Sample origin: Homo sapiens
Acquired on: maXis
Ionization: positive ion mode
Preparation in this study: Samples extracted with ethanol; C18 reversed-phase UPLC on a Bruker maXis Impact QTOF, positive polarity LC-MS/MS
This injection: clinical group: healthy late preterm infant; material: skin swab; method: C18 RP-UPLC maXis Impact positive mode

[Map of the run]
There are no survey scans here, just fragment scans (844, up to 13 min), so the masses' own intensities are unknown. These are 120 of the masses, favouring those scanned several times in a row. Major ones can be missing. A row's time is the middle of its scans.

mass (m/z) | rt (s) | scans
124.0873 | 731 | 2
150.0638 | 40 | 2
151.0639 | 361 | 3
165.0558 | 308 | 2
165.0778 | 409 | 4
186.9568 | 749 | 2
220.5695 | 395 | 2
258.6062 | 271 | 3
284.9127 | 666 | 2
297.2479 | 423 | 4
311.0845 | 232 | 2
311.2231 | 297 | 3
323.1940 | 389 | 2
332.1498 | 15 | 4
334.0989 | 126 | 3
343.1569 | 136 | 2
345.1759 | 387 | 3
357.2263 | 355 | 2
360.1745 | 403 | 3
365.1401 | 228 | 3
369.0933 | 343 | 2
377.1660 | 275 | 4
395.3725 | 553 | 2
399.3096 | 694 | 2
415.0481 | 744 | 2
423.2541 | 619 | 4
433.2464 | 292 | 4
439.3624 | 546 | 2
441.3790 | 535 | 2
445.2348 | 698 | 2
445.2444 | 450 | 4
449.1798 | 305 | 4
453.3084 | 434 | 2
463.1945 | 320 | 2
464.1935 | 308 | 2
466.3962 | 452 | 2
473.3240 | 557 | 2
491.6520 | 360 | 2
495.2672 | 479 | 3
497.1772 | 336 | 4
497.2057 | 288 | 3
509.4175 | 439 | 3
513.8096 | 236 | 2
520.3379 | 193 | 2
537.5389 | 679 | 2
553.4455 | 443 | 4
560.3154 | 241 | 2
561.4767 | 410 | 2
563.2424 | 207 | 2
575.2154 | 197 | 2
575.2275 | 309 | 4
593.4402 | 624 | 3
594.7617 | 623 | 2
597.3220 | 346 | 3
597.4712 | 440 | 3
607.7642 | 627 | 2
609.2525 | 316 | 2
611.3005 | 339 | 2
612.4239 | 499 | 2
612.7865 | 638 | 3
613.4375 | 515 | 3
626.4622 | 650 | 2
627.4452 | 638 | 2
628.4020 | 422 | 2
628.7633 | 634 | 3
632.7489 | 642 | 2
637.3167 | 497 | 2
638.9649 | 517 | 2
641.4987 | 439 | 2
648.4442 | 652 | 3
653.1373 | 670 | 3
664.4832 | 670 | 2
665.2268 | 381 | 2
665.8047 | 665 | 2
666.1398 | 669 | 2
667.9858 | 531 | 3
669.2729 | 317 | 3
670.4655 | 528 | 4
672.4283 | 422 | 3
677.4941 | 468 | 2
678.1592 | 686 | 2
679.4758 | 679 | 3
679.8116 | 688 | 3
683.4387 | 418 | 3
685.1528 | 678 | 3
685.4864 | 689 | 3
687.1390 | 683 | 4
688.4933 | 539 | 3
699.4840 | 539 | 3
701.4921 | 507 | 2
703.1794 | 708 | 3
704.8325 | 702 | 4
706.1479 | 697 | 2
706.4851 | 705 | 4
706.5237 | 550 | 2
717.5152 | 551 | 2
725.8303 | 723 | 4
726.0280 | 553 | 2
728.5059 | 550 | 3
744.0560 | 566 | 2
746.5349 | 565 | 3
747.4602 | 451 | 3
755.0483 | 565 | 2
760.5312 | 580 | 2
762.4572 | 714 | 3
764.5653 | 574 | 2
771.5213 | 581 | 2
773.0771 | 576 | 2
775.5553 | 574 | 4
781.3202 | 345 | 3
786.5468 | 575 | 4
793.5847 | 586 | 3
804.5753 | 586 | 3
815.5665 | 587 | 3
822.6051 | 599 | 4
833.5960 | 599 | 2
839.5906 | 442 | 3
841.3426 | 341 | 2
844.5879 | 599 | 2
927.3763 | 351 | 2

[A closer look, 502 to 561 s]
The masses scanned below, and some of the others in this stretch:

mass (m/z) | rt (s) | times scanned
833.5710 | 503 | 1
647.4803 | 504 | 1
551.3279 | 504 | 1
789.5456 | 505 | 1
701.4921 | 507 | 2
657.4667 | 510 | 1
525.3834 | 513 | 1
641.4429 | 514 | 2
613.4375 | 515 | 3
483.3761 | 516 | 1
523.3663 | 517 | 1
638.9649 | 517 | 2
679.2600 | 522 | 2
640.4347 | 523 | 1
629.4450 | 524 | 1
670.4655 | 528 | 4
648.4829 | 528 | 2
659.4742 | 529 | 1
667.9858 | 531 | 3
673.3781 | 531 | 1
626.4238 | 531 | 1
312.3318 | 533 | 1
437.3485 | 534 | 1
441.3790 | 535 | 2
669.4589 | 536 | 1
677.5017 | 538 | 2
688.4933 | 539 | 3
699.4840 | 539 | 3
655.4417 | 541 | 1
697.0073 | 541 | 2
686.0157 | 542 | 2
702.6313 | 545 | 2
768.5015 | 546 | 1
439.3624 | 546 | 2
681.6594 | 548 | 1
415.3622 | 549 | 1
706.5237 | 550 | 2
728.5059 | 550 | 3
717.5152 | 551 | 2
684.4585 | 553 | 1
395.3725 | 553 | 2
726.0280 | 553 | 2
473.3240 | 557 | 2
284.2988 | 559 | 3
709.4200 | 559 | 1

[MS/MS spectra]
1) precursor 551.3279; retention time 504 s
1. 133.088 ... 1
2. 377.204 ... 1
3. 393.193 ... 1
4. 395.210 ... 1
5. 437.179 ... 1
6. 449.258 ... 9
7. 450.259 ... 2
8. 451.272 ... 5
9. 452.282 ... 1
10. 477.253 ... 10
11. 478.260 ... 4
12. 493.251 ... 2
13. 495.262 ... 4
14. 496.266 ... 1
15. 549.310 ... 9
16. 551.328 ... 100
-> Tentative composition C33H44FN2O4+. A better scan would help confirm this. (p = 0.73).
Structure candidates for C33H43FN2O4 [M+H]+, most likely first:
Cc1nc2c(cc(C3CCC(C)(C)CC3)n2C)c(-c2cc(F)c3c(c2C)CCCO3)c1C(OC(C)(C)C)C(=O)O (27%)
none of these (73%)
Assigned peaks:
377.204 = C24H26FN2O+ loss of C9H18O3
452.282 = C28H38NO4+ loss of C5H6FN
477.253 = C29H34FN2O3+ loss of C4H10O
493.251 = C29H34FN2O4+ loss of C4H10
495.262 = C29H36FN2O4+ loss of C4H8
551.328 = C33H44FN2O4+ precursor

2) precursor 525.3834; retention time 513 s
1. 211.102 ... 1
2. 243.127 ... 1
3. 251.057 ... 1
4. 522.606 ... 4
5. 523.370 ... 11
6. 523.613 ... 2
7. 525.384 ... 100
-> Tentative composition C28H54NaO7+. A better scan would help confirm this.

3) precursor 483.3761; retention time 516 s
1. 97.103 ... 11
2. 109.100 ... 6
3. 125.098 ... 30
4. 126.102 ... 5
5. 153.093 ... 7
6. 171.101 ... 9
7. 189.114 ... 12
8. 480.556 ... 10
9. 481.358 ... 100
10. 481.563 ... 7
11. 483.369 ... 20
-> Tentative composition C30H52NaO3+. A better scan would help confirm this. Some main peaks are unassigned, so the spectrum may be mixed.

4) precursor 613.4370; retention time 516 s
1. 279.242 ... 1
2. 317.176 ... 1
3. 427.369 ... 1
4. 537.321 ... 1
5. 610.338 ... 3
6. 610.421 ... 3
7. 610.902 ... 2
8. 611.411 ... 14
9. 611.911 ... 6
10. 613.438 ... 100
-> Tentative composition C32H62NaO9+. This ion alone may not settle the call.

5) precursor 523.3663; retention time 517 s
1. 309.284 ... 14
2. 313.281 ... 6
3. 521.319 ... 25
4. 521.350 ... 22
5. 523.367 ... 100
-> Tentative composition C28H52NaO7+. A better scan would help confirm this.

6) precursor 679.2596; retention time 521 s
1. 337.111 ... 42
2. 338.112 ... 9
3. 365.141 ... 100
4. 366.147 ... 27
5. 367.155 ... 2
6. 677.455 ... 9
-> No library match. Candidate ion formulas, none certain: C33H43O15+, score 0.31.

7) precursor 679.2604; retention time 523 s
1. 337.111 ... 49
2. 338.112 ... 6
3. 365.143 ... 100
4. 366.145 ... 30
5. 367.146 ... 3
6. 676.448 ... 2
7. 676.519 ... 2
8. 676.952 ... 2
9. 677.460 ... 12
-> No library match. Candidate ion formulas, none certain: C33H43O15+, score 0.34.

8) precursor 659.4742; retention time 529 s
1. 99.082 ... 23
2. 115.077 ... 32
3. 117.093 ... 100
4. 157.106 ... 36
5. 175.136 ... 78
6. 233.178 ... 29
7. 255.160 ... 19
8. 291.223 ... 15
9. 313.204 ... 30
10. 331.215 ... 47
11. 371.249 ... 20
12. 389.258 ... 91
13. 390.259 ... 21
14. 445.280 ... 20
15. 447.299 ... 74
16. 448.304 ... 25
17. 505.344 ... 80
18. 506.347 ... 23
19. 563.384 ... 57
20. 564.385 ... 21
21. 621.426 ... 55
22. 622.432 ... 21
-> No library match. No confident formula. Fragments with one fitting formula: 115.077 C6H11O2+.

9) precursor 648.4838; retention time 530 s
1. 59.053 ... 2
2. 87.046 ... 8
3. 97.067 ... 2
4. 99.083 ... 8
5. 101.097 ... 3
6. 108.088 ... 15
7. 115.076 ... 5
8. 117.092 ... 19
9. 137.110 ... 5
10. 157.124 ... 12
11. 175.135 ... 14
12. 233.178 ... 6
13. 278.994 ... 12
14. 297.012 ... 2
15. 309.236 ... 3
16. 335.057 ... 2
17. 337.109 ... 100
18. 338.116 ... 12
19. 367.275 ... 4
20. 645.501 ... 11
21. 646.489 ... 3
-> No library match. No confident formula. Fragments with one fitting formula: 157.124 C9H17O2+, 87.046 C4H7O2+.

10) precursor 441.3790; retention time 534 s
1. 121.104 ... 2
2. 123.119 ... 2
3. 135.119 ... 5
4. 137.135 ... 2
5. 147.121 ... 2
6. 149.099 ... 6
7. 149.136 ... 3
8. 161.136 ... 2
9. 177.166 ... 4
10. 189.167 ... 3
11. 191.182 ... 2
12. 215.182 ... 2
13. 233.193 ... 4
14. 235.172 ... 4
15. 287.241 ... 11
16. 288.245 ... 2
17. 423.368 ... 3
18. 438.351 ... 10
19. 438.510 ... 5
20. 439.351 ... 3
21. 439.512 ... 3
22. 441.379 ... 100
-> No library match. No confident formula. Mass differences fit H2O to 423.368.

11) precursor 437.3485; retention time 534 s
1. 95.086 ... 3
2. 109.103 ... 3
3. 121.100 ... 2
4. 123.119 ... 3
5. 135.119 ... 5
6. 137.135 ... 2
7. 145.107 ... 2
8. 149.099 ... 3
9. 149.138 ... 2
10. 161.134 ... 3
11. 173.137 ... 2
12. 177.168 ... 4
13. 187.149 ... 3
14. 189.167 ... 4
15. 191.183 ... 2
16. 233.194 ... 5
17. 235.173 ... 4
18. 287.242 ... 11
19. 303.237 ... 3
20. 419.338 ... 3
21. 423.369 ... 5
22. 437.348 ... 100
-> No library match. No confident formula. Mass differences fit H2O to 419.338. Fragments with one fitting formula: 149.138 C5H17N4O+, 135.119 C10H15+, 123.119 C9H15+, 109.103 C8H13+.

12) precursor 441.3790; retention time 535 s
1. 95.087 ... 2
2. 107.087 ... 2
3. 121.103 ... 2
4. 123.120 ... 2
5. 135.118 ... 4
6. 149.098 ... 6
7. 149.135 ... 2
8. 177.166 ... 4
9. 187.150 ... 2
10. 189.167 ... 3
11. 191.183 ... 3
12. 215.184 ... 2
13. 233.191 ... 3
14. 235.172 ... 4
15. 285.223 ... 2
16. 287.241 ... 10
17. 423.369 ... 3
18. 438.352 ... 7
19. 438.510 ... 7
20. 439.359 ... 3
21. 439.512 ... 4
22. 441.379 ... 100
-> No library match. No confident formula. Mass differences fit H2O to 423.369. Fragments with one fitting formula: 149.135 C11H17+, 135.118 C10H15+, 107.087 C8H11+, 95.087 C7H11+.

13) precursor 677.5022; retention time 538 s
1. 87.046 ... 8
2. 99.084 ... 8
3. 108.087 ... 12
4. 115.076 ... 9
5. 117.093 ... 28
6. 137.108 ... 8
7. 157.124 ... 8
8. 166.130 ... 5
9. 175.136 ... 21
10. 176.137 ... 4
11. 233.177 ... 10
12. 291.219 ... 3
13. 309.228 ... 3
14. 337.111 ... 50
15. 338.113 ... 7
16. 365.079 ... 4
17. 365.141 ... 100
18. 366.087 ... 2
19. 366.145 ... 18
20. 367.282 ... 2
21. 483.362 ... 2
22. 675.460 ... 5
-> Tentative composition C37H70N2NaO7+. A better scan would help confirm this.

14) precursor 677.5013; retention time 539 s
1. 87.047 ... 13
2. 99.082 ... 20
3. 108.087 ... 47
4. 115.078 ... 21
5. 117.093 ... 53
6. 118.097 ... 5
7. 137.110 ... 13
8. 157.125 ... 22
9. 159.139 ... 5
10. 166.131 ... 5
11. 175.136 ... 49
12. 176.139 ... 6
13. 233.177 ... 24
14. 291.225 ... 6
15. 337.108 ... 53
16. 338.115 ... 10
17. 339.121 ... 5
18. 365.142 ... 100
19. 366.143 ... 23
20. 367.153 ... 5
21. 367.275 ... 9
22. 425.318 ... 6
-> Tentative composition C37H70N2NaO7+. A better scan would help confirm this.

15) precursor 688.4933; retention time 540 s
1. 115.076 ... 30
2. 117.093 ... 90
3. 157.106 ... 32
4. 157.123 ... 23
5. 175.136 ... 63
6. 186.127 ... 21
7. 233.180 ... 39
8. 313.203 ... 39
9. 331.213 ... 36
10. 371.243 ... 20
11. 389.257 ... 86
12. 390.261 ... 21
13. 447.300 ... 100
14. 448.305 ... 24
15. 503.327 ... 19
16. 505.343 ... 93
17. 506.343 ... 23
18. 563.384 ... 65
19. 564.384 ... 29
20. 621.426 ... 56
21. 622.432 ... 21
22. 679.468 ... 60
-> Tentative composition C37H70NO10+. This ion alone may not settle the call. (p = 0.56).
Assigned peaks:
115.076 = C6H11O2+
157.123 = C9H17O2+
186.127 = C13H16N+
313.203 = C17H29O5+
331.213 = C17H31O6+
371.243 = C20H35O6+
389.257 = C20H37O7+
447.300 = C23H43O8+
503.327 = C26H47O9+ loss of C11H23NO
505.343 = C26H49O9+ loss of C11H21NO
563.384 = C29H55O10+ loss of C8H15N

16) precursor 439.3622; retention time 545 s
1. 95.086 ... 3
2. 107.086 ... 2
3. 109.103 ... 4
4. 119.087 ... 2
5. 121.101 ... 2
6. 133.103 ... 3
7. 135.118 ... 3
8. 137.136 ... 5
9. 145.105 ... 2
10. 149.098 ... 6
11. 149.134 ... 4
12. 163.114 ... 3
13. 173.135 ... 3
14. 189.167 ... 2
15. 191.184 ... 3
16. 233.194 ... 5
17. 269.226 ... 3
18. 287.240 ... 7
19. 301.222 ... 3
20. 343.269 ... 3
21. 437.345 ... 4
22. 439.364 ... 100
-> Likely formula C30H46O2 ([M+H]+, ion C30H47O2+). (p = 0.88). Likely class: Prenol lipids. A better scan would help confirm this.
Structure candidates for C30H46O2 [M+H]+, most likely first:
CC1(CO)CCC2(C)CCC3(C)C(=CC(=O)C4C5(C)CC=CC(C)(C)C5CCC43C)C2C1 (6%)
CC1CCC2(C)CCC3(C)C(=CC(=O)C4C5(C)CCC(=O)C(C)(C)C5CCC43C)C2C1C (5%)
Olean-12-ene-3,11-dione, CC1(C)CCC2(C)CCC3(C)C(=CC(=O)C4C5(C)CCC(=O)C(C)(C)C5CCC43C)C2C1 (5%)
none of these (84%)
Assigned peaks:
95.086 = C7H11+
107.086 = C8H11+
109.103 = C8H13+
119.087 = C9H11+
121.101 = C9H13+
133.103 = C10H13+
135.118 = C10H15+
149.098 = C10H13O+
149.134 = C11H17+
163.114 = C11H15O+
173.135 = C13H17+
269.226 = C20H29+ loss of C10H18O2
287.240 = C20H31O+ loss of C10H16O

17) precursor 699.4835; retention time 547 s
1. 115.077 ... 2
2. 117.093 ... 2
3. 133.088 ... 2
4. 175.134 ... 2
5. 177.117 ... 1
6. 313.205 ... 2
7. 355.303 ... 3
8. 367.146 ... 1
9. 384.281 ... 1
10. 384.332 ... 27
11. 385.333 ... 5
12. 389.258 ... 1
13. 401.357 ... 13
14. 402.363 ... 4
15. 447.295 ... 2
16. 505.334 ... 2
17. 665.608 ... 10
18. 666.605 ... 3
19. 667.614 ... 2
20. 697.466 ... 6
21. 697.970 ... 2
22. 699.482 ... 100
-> Tentative composition C38H69NO8P+. The selected precursor is its M+1 isotope peak.

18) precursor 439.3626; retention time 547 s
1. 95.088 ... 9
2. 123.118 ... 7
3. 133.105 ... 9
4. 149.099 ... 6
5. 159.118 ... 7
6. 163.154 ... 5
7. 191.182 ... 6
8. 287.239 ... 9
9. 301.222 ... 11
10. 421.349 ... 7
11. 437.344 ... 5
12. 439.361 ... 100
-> The ion is C30H47O2+. A better scan would help confirm this.

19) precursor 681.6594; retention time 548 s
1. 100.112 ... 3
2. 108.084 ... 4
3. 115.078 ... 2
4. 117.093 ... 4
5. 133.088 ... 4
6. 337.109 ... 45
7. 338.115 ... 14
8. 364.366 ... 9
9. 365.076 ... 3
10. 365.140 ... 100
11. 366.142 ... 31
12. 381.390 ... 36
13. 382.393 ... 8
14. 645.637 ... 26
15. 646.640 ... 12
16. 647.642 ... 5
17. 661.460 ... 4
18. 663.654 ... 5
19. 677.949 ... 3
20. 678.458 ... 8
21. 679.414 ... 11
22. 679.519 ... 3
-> Tentative composition C42H85N2O4+. A better scan would help confirm this.

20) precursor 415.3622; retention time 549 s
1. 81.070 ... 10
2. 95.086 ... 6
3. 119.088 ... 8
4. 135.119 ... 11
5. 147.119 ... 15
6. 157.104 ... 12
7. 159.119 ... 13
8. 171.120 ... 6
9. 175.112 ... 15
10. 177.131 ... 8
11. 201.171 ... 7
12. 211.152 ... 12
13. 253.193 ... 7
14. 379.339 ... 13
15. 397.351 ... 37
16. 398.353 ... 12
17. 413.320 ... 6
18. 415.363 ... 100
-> Tentative composition C28H47O2+. A better scan would help confirm this.

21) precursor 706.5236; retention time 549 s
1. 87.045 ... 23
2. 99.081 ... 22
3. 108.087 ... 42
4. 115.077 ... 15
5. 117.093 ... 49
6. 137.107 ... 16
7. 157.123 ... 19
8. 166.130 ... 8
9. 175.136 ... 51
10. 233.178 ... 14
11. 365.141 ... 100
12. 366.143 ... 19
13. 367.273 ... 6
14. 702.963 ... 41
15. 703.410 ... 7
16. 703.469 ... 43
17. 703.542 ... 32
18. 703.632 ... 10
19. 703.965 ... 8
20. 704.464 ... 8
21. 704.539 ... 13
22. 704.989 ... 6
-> Tentative composition C41H73NO6P+. This ion alone may not settle the call.

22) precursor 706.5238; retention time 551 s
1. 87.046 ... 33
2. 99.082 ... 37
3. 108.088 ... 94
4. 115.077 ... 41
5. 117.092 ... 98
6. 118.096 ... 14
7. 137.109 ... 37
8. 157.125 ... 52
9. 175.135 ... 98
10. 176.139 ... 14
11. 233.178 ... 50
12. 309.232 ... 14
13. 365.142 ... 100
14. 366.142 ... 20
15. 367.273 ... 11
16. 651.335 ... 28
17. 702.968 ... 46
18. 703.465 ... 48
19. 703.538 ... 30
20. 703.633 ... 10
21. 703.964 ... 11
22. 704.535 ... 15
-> Tentative composition C41H73NO6P+. This ion alone may not settle the call.

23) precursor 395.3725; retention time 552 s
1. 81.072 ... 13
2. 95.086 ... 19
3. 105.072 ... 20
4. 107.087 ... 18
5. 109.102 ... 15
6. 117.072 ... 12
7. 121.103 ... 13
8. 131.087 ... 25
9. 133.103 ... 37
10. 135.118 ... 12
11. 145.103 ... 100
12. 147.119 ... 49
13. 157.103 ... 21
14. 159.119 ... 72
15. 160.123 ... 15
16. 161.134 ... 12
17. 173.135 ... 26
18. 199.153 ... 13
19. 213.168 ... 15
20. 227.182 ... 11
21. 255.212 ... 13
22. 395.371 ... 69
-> Tentative composition C29H47+. A better scan would help confirm this. (p = 0.83).
Structure candidates, most likely first:
Ikshusterol, CCC(CCC(C)C1CCC2C3C(O)C=C4CC(O)CCC4(C)C3CCC12C)C(C)C as [M+H-2H2O]+ (13%)
Stigmast-4-ene-3,6-diol, CCC(CCC(C)C1CCC2C3CC(O)C4=CC(O)CCC4(C)C3CCC12C)C(C)C as [M+H-2H2O]+ (3%)
CCC(CCC(C)C1CCC2C3C=CC4=CC=CCC4(C)C3CCC12C)C(C)C as [M+H]+ (3%)
none of these (81%)
Assigned peaks:
81.072 = C6H9+
95.086 = C7H11+
107.087 = C8H11+
109.102 = C8H13+
121.103 = C9H13+
131.087 = C10H11+
135.118 = C10H15+
145.103 = C11H13+
161.134 = C12H17+
173.135 = C13H17+
227.182 = C17H23+ loss of C12H24
255.212 = C19H27+ loss of C10H20
395.371 = C29H47+ precursor

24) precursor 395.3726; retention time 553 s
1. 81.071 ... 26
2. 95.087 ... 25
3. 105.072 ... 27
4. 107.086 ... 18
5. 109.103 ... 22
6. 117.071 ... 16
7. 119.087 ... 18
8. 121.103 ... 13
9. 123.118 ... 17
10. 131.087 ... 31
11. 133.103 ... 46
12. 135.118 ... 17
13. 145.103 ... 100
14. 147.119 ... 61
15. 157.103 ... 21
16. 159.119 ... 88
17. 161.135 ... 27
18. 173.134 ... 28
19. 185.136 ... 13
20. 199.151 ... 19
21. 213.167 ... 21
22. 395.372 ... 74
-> Tentative composition C29H47+. A better scan would help confirm this. (p = 0.82).
Structure candidates, most likely first:
Ikshusterol, CCC(CCC(C)C1CCC2C3C(O)C=C4CC(O)CCC4(C)C3CCC12C)C(C)C as [M+H-2H2O]+ (13%)
Stigmast-4-ene-3,6-diol, CCC(CCC(C)C1CCC2C3CC(O)C4=CC(O)CCC4(C)C3CCC12C)C(C)C as [M+H-2H2O]+ (3%)
CCC(CCC(C)C1CCC2C3C=CC4=CC=CCC4(C)C3CCC12C)C(C)C as [M+H]+ (3%)
none of these (81%)
Assigned peaks:
81.071 = C6H9+
95.087 = C7H11+
105.072 = C8H9+
107.086 = C8H11+
109.103 = C8H13+
117.071 = C9H9+
119.087 = C9H11+
121.103 = C9H13+
123.118 = C9H15+
131.087 = C10H11+
133.103 = C10H13+
135.118 = C10H15+
145.103 = C11H13+
147.119 = C11H15+
157.103 = C12H13+
159.119 = C12H15+
161.135 = C12H17+
173.134 = C13H17+
199.151 = C15H19+ loss of C14H28
395.372 = C29H47+ precursor

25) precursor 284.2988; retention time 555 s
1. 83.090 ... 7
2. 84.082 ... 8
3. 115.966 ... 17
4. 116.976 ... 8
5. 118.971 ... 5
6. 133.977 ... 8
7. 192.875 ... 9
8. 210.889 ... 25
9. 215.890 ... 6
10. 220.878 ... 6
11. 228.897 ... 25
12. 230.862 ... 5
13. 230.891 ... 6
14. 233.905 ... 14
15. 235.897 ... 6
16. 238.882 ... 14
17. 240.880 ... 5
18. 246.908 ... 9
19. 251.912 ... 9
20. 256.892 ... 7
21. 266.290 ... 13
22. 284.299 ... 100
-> Reads as inorganic or metal-containing ion. (p = 0.80)

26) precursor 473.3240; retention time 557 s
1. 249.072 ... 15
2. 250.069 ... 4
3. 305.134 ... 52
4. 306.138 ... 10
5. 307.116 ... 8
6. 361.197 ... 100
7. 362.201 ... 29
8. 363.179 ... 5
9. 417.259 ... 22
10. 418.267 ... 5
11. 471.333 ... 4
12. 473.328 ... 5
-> Likely formula C29H45O3P ([M+H]+, ion C29H46O3P+). A better scan would help confirm this. (p = 0.87).
Structure candidates for C29H45O3P [M+H]+, most likely first:
CC(C)(C)c1ccc(OP(C)(=O)Oc2ccc(C(C)(C)C)cc2C(C)(C)C)c(C(C)(C)C)c1 (22%)
bis(2,4-ditert-butylphenyl) methyl phosphite, COP(Oc1ccc(C(C)(C)C)cc1C(C)(C)C)Oc1ccc(C(C)(C)C)cc1C(C)(C)C (12%)
Cc1cc(C(C)(C)C)c(OP(O)Oc2ccc(C(C)(C)C)cc2C(C)(C)C)c(C(C)(C)C)c1 (10%)
none of these (56%)
Assigned peaks:
305.134 = C17H22O3P+ loss of C12H24
361.197 = C21H30O3P+ loss of C8H16
417.259 = C25H38O3P+ loss of C4H8

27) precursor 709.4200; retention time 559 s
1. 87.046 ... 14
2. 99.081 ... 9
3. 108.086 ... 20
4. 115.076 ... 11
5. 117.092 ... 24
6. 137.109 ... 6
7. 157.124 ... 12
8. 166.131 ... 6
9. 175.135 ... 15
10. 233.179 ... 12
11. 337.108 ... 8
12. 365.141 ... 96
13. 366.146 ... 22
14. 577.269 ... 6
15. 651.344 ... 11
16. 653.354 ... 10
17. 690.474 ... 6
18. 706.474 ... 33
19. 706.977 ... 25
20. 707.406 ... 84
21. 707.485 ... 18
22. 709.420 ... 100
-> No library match. No confident formula. Mass differences fit C4H8 to 653.354. Fragments with one fitting formula: 137.109 C8H13N2+, 87.046 C4H7O2+.

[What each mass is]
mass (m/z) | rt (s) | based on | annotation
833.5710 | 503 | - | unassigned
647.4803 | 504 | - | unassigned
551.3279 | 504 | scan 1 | tentatively C33H44FN2O4+
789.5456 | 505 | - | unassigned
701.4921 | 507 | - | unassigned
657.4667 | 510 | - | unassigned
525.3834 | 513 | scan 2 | tentatively C28H54NaO7+
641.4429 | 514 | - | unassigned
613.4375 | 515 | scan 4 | tentatively C32H62NaO9+
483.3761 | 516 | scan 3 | tentatively C30H52NaO3+ (the spectrum may be mixed)
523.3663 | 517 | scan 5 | tentatively C28H52NaO7+
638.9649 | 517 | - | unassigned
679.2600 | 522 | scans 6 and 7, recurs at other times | unassigned (perhaps background, or a peak's tail)
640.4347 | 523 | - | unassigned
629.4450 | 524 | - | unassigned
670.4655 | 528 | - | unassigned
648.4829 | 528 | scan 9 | unassigned
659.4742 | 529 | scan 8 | unassigned
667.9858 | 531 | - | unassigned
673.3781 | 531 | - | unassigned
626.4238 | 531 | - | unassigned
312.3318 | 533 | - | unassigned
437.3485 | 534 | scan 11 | unassigned
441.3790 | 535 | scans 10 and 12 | unassigned
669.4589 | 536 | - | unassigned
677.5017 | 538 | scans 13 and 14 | tentatively C37H70N2NaO7+
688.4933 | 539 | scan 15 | tentatively C37H70NO10+
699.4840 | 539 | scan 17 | perhaps an isotope peak of C38H69NO8P+
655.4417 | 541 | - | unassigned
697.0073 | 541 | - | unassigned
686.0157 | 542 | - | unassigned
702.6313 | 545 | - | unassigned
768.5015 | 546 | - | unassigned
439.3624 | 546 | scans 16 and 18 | probably C30H46O2 [M+H]+
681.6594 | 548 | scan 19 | tentatively C42H85N2O4+
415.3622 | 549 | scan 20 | tentatively C28H47O2+
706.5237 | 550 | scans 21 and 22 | tentatively C41H73NO6P+
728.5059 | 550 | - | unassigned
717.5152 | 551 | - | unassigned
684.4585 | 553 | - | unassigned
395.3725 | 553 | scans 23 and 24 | tentatively C29H47+
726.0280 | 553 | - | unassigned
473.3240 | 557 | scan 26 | probably C29H45O3P [M+H]+
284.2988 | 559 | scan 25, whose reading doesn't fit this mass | unassigned
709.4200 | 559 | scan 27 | unassigned